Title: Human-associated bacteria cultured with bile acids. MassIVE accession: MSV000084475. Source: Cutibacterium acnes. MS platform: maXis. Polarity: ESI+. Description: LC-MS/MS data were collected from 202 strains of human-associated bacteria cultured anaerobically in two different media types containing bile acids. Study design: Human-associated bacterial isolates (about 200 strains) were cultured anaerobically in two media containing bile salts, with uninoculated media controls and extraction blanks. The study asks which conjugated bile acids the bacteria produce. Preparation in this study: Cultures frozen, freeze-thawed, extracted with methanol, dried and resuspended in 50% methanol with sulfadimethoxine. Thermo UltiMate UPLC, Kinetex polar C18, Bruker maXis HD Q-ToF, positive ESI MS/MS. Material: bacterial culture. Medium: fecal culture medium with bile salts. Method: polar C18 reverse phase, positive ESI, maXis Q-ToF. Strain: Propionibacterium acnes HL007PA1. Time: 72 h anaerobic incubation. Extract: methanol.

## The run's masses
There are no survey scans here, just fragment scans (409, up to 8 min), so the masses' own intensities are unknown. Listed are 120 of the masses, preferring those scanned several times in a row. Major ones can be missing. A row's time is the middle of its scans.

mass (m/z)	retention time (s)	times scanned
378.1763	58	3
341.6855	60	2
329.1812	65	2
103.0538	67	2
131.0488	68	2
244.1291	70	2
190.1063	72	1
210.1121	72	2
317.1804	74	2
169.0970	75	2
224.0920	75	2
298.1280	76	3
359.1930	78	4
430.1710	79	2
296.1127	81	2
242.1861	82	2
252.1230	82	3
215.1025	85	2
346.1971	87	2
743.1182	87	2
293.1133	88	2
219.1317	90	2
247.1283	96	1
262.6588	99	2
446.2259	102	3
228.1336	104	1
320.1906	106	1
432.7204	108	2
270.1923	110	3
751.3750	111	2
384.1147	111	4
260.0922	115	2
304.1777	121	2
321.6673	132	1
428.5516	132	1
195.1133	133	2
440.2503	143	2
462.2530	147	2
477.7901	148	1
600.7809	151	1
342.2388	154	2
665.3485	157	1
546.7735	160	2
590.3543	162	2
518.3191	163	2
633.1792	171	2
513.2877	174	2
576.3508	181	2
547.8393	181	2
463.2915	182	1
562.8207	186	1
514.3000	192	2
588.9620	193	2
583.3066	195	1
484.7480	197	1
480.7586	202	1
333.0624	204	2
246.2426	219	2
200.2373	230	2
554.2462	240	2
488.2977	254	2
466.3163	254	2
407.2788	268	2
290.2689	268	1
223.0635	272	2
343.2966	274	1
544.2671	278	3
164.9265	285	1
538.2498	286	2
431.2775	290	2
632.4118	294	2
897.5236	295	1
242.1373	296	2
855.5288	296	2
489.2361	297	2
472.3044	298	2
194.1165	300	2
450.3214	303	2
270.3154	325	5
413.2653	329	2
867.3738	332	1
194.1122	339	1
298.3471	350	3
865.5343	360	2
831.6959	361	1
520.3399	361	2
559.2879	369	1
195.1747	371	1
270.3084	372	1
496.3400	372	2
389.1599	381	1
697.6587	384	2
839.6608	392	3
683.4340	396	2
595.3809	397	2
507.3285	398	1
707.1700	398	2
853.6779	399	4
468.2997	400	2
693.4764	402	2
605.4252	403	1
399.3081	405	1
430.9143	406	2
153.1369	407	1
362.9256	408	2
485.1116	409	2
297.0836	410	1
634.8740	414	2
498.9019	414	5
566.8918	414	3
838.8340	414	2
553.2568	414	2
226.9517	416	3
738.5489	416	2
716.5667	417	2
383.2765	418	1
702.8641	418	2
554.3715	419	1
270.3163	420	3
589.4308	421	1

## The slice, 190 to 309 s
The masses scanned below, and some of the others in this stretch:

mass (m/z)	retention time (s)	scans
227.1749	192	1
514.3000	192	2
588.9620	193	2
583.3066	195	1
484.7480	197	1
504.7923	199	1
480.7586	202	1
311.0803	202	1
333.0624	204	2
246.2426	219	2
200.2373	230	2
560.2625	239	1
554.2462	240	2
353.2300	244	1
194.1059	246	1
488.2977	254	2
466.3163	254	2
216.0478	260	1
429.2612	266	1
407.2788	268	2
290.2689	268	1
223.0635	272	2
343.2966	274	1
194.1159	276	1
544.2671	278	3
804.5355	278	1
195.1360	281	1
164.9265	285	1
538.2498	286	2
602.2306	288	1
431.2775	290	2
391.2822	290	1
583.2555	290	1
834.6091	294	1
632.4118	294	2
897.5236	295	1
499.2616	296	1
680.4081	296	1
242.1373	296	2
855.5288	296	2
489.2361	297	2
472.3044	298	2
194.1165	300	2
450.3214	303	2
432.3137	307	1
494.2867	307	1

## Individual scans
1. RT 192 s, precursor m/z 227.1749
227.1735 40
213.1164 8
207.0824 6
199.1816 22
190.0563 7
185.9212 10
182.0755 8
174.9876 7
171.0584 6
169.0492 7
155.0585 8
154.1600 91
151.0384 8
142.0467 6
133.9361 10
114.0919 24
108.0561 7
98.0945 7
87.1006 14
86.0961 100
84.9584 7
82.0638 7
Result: Ion C12H23N2O2+, likely [M+H]+ of C12H22N2O2; structure open. Class: Carboxylic acids and derivatives.
Structure candidates, most likely first: Cyclo(L-leucyl-leucyl), CC(C)CC1NC(=O)C(CC(C)C)NC1=O as [M+H]+ 0.23; Leucylleucine, CC(C)CC(N)C(=O)NC(CC(C)C)C(=O)O as [M+H-H2O]+ 0.14; Cyclo-(Leu-Ile), CCC(C)C1N=C(O)C(CC(C)C)N=C1O as [M+H]+ 0.05; not listed 0.58
Fragment ions: 86.0961 C5H12N+; 114.0919 C6H12NO+; 154.1600 C10H20N+ (loss of C2H3NO2); 199.1816 C11H23N2O+ (loss of CO); 227.1735 precursor

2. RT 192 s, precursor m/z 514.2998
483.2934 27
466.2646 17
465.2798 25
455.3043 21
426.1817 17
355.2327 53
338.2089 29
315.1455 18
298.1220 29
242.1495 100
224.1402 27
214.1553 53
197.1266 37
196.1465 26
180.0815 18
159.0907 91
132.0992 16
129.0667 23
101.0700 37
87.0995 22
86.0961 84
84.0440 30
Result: Fragments with one fitting formula: 101.0700 C4H9N2O+, 86.0961 C5H12N+, 84.0440 C4H6NO+. Possible markers: 86.0961 (leucine or isoleucine immonium), 84.0440 (glutamate or glutamine fragment). No confident formula. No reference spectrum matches.

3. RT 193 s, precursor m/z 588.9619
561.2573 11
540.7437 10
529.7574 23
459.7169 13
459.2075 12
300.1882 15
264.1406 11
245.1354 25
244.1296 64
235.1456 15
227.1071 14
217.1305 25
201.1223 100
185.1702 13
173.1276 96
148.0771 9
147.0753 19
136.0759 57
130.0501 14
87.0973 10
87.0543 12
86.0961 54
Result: Fragments with one fitting formula: 136.0759 C8H10NO+, 130.0501 C5H8NO3+, 86.0961 C5H12N+. Possible markers: 136.0759 (tyrosine immonium), 86.0961 (leucine or isoleucine immonium). No confident formula. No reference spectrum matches.

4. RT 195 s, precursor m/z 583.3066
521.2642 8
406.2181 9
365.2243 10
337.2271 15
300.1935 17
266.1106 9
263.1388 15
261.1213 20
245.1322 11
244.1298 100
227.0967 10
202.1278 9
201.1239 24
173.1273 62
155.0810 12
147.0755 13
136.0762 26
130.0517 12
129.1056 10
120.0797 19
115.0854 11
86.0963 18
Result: Fragments with one fitting formula: 147.0755 C5H11N2O3+, 136.0762 C8H10NO+, 86.0963 C5H12N+. Possible markers: 136.0762 (tyrosine immonium), 86.0963 (leucine or isoleucine immonium). No confident formula. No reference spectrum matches.

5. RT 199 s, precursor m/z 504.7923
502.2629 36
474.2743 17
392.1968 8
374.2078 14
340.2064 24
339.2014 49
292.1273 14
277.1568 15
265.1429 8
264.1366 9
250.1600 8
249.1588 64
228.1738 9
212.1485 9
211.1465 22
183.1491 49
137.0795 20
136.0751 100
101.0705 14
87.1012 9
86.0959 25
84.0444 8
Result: Fragments with one fitting formula: 101.0705 C4H9N2O+, 86.0959 C5H12N+, 84.0444 C4H6NO+. Possible markers: 86.0959 (leucine or isoleucine immonium). No confident formula. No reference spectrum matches.

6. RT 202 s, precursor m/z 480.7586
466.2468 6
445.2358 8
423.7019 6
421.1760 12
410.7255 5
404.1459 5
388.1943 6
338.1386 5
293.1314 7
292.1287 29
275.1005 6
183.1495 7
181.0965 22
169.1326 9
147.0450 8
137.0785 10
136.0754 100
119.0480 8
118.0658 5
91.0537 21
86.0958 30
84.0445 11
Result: Fragments with one fitting formula: 91.0537 C7H7+, 86.0958 C5H12N+, 84.0445 C4H6NO+. Possible markers: 91.0537 (benzyl or tropylium), 86.0958 (leucine or isoleucine immonium). No confident formula. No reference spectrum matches.

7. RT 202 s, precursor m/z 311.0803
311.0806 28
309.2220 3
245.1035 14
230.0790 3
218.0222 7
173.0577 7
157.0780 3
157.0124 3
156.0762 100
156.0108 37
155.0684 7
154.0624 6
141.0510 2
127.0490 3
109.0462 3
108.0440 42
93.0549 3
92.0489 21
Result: Putatively Sulfadimethoxine (C12H14N4O4S, [M+H]+): COc1nc(NS(=O)(=O)c2ccc(N)cc2)cc(OC)n1 Could also be Sulfadoxine (COc1ncnc(NS(=O)(=O)c2ccc(N)cc2)c1OC). Class: Benzenoids > Benzene and substituted derivatives.
Fragment ions: 92.0489 C6H6N+; 108.0440 C6H6NO+; 156.0108 C6H6NO2S+; 156.0762 C6H10N3O2+; 218.0222 C6H8N3O4S+ (loss of C6H7N); 245.1035 C12H13N4O2+ (loss of H2O2S); 311.0806 precursor

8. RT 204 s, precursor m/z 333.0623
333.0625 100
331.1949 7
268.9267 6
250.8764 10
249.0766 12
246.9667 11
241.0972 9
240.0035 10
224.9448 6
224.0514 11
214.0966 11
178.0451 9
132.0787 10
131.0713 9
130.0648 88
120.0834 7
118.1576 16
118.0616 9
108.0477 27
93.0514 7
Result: Comes out with scan 7, and together they fit one molecule, C12H14N4O4S, as [M+H]+ there and [M+Na]+ here. Likely Sulfadimethoxine, COc1cc(NS(=O)(=O)c2ccc(N)cc2)nc(OC)n1 or a close isomer (C12H14N4O4S, [M+Na]+). This ion alone may not settle the call.
Fragment ions: 108.0477 C3H10NOS+; 118.0616 C3H8N3O2+; 130.0648 C9H8N+; 132.0787 C7H11NNa+; 240.0035 C6H7N3NaO4S+ (loss of C6H7N); 249.0766 C9H14N4NaOS+ (loss of C3O3); 333.0625 precursor

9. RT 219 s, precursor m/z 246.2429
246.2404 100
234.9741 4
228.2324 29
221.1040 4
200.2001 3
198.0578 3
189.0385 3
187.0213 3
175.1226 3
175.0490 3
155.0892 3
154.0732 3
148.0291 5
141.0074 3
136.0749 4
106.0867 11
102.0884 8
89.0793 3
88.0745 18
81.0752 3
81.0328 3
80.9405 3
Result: Neutral losses: H2O to 228.2324, C2H6O to 200.2001. Fragments with one fitting formula: 106.0867 C4H12NO2+. No confident formula. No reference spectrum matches.

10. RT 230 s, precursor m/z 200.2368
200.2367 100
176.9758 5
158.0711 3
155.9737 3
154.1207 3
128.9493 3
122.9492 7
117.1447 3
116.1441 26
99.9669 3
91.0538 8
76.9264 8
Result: Tentative composition C13H30N+.

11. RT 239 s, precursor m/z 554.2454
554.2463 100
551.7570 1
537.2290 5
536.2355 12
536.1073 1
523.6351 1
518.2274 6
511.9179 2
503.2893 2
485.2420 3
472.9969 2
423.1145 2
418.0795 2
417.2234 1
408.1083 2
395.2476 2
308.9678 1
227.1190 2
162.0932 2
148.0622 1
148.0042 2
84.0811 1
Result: Neutral losses: H2O to 536.2355. Fragments with one fitting formula: 84.0811 C5H10N+. No confident formula. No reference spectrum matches.

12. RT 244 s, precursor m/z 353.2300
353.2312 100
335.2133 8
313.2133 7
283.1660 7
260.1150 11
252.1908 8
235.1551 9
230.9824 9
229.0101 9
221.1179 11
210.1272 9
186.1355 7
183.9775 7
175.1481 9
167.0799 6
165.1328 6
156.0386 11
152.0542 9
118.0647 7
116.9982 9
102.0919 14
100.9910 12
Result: Tentative composition C20H33O5+. A better scan would help confirm this.

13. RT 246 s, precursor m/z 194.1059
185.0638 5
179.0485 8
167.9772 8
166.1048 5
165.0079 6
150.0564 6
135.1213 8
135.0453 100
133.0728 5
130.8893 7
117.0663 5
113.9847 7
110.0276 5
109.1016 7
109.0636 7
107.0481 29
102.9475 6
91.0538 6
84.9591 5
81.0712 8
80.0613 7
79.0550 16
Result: No confident formula. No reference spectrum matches.

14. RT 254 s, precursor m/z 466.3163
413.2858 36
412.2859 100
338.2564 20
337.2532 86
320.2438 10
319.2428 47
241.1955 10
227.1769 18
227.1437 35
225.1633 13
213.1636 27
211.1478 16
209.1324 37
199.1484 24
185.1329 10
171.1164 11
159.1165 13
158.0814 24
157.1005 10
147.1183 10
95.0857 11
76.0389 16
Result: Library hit: glycocholic acid; C26H43NO6; [M+H]+; CC(CCC(=O)NCC(=O)O)C1CCC2C3C(O)CC4CC(O)CCC4(C)C3CC(O)C12C. Compound class: Lipids and lipid-like molecules > Steroids and steroid derivatives.
Fragment ions: 76.0389 C2H6NO2+; 95.0857 C7H11+; 157.1005 C12H13+; 158.0814 C7H12NO3+ from *C(C)CCC(=O)NCC(=O)O; 159.1165 C12H15+; 171.1164 C13H15+; 185.1329 C14H17+; 199.1484 C15H19+; 209.1324 C16H17+; 211.1478 C16H19+; 213.1636 C16H21+; 225.1633 C17H21+; 227.1437 C16H19O+; 241.1955 C18H25+; 319.2428 C24H31+; 337.2532 C24H33O+; 412.2859 C26H38NO3+ (loss of 3 H2O)

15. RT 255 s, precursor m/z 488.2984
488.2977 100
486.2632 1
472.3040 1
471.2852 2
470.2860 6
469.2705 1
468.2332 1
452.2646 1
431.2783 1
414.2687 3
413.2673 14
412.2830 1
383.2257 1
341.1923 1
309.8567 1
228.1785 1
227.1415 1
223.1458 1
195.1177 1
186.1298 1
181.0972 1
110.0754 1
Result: Comes out with scan 14, and together they fit one molecule, C26H43NO6, as [M+H]+ there and [M+Na]+ here. Likely glycocholic acid, CC(CCC(=O)NCC(=O)O)C1CCC2C3C(O)CC4CC(O)CCC4(C)C3CC(O)C12C or a close isomer (C26H43NO6, [M+Na]+). Class: Steroids and steroid derivatives.
Structure candidates for C26H43NO6 [M+Na]+, most likely first: glycocholic acid, CC(CCC(=O)NCC(=O)O)C1CCC2C3C(O)CC4CC(O)CCC4(C)C3CC(O)C12C 0.37; CC(CCC(=O)NCC(=O)O)C1CCC2C3CC(O)C4CC(O)CCC4(C)C3CC(O)C12C 0.11; CC(CCC(=O)NCC(=O)O)C1CCC2C3(O)CCC4CC(O)CCC4(C)C3CC(O)C12C 0.05; not listed 0.47
Fragment ions: 195.1177 C15H15+; 227.1415 C14H20NaO+; 341.1923 C16H30NaO6+; 413.2673 C24H38NaO4+ (loss of C2H5NO2); 470.2860 C26H41NNaO5+ (loss of H2O); 488.2977 precursor

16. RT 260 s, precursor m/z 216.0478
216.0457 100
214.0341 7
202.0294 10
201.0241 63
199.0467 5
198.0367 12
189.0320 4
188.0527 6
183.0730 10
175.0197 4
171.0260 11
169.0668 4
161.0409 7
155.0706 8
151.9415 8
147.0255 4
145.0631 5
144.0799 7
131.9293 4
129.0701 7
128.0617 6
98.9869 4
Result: Neutral losses: H2O to 198.0367, CH3NO to 171.0260. Ranked ion formulas (unconfirmed): C12H10NOS+ 0.88. The first would be C12H9NOS as [M+H]+. If C12H10NOS+: assigned product ions: 198.0367 C12H8NS+, 188.0527 C11H10NS+, 171.0260 C11H7S+, 161.0409 C10H9S+, 147.0255 C9H7S+, 144.0799 C10H10N+, 129.0701 C10H9+. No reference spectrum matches.

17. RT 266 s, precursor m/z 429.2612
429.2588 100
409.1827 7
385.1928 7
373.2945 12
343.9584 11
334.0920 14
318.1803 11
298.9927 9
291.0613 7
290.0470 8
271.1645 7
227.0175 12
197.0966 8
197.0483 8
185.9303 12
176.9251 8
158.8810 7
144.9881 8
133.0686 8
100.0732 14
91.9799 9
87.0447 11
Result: The ion is C24H38NaO5+. A better scan would help confirm this.

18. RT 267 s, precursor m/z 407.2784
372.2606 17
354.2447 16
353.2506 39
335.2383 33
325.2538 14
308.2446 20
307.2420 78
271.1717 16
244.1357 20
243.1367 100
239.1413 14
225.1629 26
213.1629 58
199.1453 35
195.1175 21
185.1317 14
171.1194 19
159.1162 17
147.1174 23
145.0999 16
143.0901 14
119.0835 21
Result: The ion is C24H39O5+. A better scan would help confirm this. Some main peaks are unassigned, so the spectrum may be mixed.

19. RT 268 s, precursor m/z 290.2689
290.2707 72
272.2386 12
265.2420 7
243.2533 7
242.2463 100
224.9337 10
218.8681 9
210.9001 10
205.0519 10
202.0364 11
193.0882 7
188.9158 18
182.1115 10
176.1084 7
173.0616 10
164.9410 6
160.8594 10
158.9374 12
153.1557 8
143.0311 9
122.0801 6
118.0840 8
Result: The ion is C16H36NO3+. A better scan would help confirm this.
Fragment ions: 242.2463 C15H32NO+ (loss of CH4O2); 290.2707 precursor

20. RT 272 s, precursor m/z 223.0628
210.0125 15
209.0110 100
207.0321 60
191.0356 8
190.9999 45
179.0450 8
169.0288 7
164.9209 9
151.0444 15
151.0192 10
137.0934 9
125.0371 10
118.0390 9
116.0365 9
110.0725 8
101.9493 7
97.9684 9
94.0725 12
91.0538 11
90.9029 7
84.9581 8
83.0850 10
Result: Likely siloxane background ion. A better scan would help confirm this.

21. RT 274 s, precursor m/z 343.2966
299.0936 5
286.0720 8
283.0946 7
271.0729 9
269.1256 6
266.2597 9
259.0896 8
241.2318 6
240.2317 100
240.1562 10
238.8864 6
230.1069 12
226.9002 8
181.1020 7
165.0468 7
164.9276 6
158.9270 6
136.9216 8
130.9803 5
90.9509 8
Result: Tentative composition C19H39N2O3+. Class: Carboxylic acids and derivatives.
Fragment ions: 240.2317 C15H30NO+

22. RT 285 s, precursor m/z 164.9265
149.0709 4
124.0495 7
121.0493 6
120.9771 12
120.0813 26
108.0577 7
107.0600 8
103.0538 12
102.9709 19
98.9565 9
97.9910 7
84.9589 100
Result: Neutral losses: HPO3 to 84.9589. No confident formula. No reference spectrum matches.

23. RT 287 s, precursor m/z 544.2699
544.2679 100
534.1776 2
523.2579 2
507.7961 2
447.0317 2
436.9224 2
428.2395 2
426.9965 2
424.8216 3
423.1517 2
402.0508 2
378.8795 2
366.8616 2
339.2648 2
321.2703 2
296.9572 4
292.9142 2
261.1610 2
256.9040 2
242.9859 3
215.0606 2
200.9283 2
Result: Tentative composition C31H39NNaO6+. A better scan would help confirm this.

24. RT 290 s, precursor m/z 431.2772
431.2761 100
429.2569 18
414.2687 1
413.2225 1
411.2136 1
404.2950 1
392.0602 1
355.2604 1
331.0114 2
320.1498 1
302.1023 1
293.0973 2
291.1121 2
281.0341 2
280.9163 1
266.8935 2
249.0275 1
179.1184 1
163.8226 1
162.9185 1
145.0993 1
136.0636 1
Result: The ion is C24H40NaO5+. A better scan would help confirm this.

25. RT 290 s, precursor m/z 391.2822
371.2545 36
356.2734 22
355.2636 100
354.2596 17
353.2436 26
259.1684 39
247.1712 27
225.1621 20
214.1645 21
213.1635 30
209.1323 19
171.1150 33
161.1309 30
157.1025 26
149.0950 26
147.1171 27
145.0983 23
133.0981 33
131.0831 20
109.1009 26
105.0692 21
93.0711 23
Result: Tentative composition C24H39O4+.

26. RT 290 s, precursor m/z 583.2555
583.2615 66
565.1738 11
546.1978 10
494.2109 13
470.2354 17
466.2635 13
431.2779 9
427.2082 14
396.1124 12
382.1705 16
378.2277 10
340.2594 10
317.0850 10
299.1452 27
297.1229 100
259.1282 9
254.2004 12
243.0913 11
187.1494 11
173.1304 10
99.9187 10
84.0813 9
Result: Fragments with one fitting formula: 84.0813 C5H10N+. No confident formula. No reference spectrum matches.

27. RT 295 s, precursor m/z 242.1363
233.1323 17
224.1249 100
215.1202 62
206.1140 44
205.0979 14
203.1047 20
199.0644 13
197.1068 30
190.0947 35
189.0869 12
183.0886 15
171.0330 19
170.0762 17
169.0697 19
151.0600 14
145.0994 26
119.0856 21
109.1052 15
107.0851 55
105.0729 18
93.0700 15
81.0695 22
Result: Neutral losses: H2O to 224.1249, 2 H2O to 206.1140. Fragments with one fitting formula: 107.0851 C8H11+, 81.0695 C6H9+. No confident formula. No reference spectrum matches.

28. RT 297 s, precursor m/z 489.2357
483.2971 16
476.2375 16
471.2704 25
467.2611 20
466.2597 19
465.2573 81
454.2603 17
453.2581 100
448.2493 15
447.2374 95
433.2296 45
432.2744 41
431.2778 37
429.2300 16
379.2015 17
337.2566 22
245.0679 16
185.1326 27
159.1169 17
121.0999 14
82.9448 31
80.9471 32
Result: Neutral losses: HCl to 453.2581. Fragments with one fitting formula: 159.1169 C12H15+. No confident formula. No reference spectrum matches.

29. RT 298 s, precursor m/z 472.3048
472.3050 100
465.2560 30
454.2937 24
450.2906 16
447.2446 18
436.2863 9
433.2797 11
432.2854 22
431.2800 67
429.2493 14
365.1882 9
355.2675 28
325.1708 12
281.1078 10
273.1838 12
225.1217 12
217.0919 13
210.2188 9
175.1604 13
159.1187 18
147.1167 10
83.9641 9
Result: Tentative composition C28H42NO5+. A better scan would help confirm this.

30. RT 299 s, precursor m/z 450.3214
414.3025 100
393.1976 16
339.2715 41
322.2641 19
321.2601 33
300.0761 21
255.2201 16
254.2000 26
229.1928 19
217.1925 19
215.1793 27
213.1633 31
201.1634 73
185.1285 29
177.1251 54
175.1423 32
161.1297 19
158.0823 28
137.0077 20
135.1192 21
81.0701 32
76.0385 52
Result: [M+H]+ of C26H43NO5; best candidate, uncertain: glycodeoxycholic acid, CC(CCC(=O)NCC(=O)O)C1CCC2C3CCC4CC(O)CCC4(C)C3CC(O)C12C.

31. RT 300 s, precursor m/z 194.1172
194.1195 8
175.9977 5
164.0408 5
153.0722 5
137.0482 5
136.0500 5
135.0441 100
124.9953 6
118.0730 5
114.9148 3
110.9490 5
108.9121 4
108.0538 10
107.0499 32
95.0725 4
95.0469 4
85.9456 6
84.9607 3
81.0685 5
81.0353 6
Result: The ion is C11H16NO2+. A better scan would help confirm this.
Fragment ions: 107.0499 C7H7O+ (loss of C4H9NO); 135.0441 C8H7O2+ (loss of C3H9N); 194.1195 precursor

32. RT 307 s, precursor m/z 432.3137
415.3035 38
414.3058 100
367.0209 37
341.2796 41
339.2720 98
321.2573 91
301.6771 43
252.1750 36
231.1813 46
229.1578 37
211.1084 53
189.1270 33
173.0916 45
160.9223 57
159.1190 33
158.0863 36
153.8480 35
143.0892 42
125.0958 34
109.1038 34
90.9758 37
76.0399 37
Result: Tentative composition C26H42NO4+. A better scan would help confirm this.

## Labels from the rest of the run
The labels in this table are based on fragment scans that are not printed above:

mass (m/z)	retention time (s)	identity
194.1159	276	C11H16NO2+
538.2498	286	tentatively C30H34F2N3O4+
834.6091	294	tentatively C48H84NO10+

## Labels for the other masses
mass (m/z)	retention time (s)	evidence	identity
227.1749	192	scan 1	probably C12H22N2O2 [M+H]+
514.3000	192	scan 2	unlabelled
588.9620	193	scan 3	unlabelled
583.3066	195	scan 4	unlabelled
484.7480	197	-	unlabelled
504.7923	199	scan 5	unlabelled
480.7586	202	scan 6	unlabelled
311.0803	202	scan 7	putatively Sulfadimethoxine or an isomer, C12H14N4O4S [M+H]+, often an added standard
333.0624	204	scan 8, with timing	probably [M+Na]+ of the molecule that gives 311.0803 (putatively Sulfadimethoxine or an isomer), often an added standard
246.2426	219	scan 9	unlabelled
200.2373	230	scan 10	tentatively C13H30N+
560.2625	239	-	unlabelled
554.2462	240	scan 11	unlabelled
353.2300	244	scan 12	tentatively C20H33O5+
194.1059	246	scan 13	unlabelled
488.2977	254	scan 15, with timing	probably [M+Na]+ of the molecule that gives 466.3163 (putatively glycocholic acid)
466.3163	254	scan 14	putatively glycocholic acid, C26H43NO6 [M+H]+
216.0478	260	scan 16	unlabelled
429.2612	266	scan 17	probably C24H38NaO5+
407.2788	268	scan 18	probably C24H39O5+ (the spectrum may be mixed)
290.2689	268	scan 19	probably C16H36NO3+
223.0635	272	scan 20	probably a siloxane background ion
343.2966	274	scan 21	tentatively C19H39N2O3+
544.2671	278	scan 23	tentatively C31H39NNaO6+
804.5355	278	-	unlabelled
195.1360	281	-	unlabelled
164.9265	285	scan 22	unlabelled
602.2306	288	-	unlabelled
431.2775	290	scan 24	probably C24H40NaO5+
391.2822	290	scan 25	tentatively C24H39O4+
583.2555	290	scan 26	unlabelled
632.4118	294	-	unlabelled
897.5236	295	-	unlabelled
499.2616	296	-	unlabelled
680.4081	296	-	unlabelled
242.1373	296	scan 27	unlabelled
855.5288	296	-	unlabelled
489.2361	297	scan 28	unlabelled
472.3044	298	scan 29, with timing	tentatively C28H42NO5+, though it may just be [M+Na]+ of the molecule that gives 450.3214 (tentatively glycodeoxycholic acid)
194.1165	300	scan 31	probably C11H16NO2+
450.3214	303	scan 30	tentatively glycodeoxycholic acid, C26H43NO5 [M+H]+
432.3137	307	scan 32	tentatively C26H42NO4+
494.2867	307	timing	probably [M+2Na-H]+ of the molecule that gives 450.3214 (tentatively glycodeoxycholic acid)

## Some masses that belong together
- At 202 s, 2 masses probably come from one molecule, putatively Sulfadimethoxine or an isomer (C12H14N4O4S), often an added standard: 311.0803 [M+H]+ and 333.0624 [M+Na]+.
- At 254 s, 2 masses probably come from one molecule, putatively glycocholic acid (C26H43NO6): 466.3163 [M+H]+ and 488.2977 [M+Na]+.
- At 303 s, 2 masses probably come from one molecule, tentatively glycodeoxycholic acid (C26H43NO5): 450.3214 [M+H]+ and 494.2867 [M+2Na-H]+.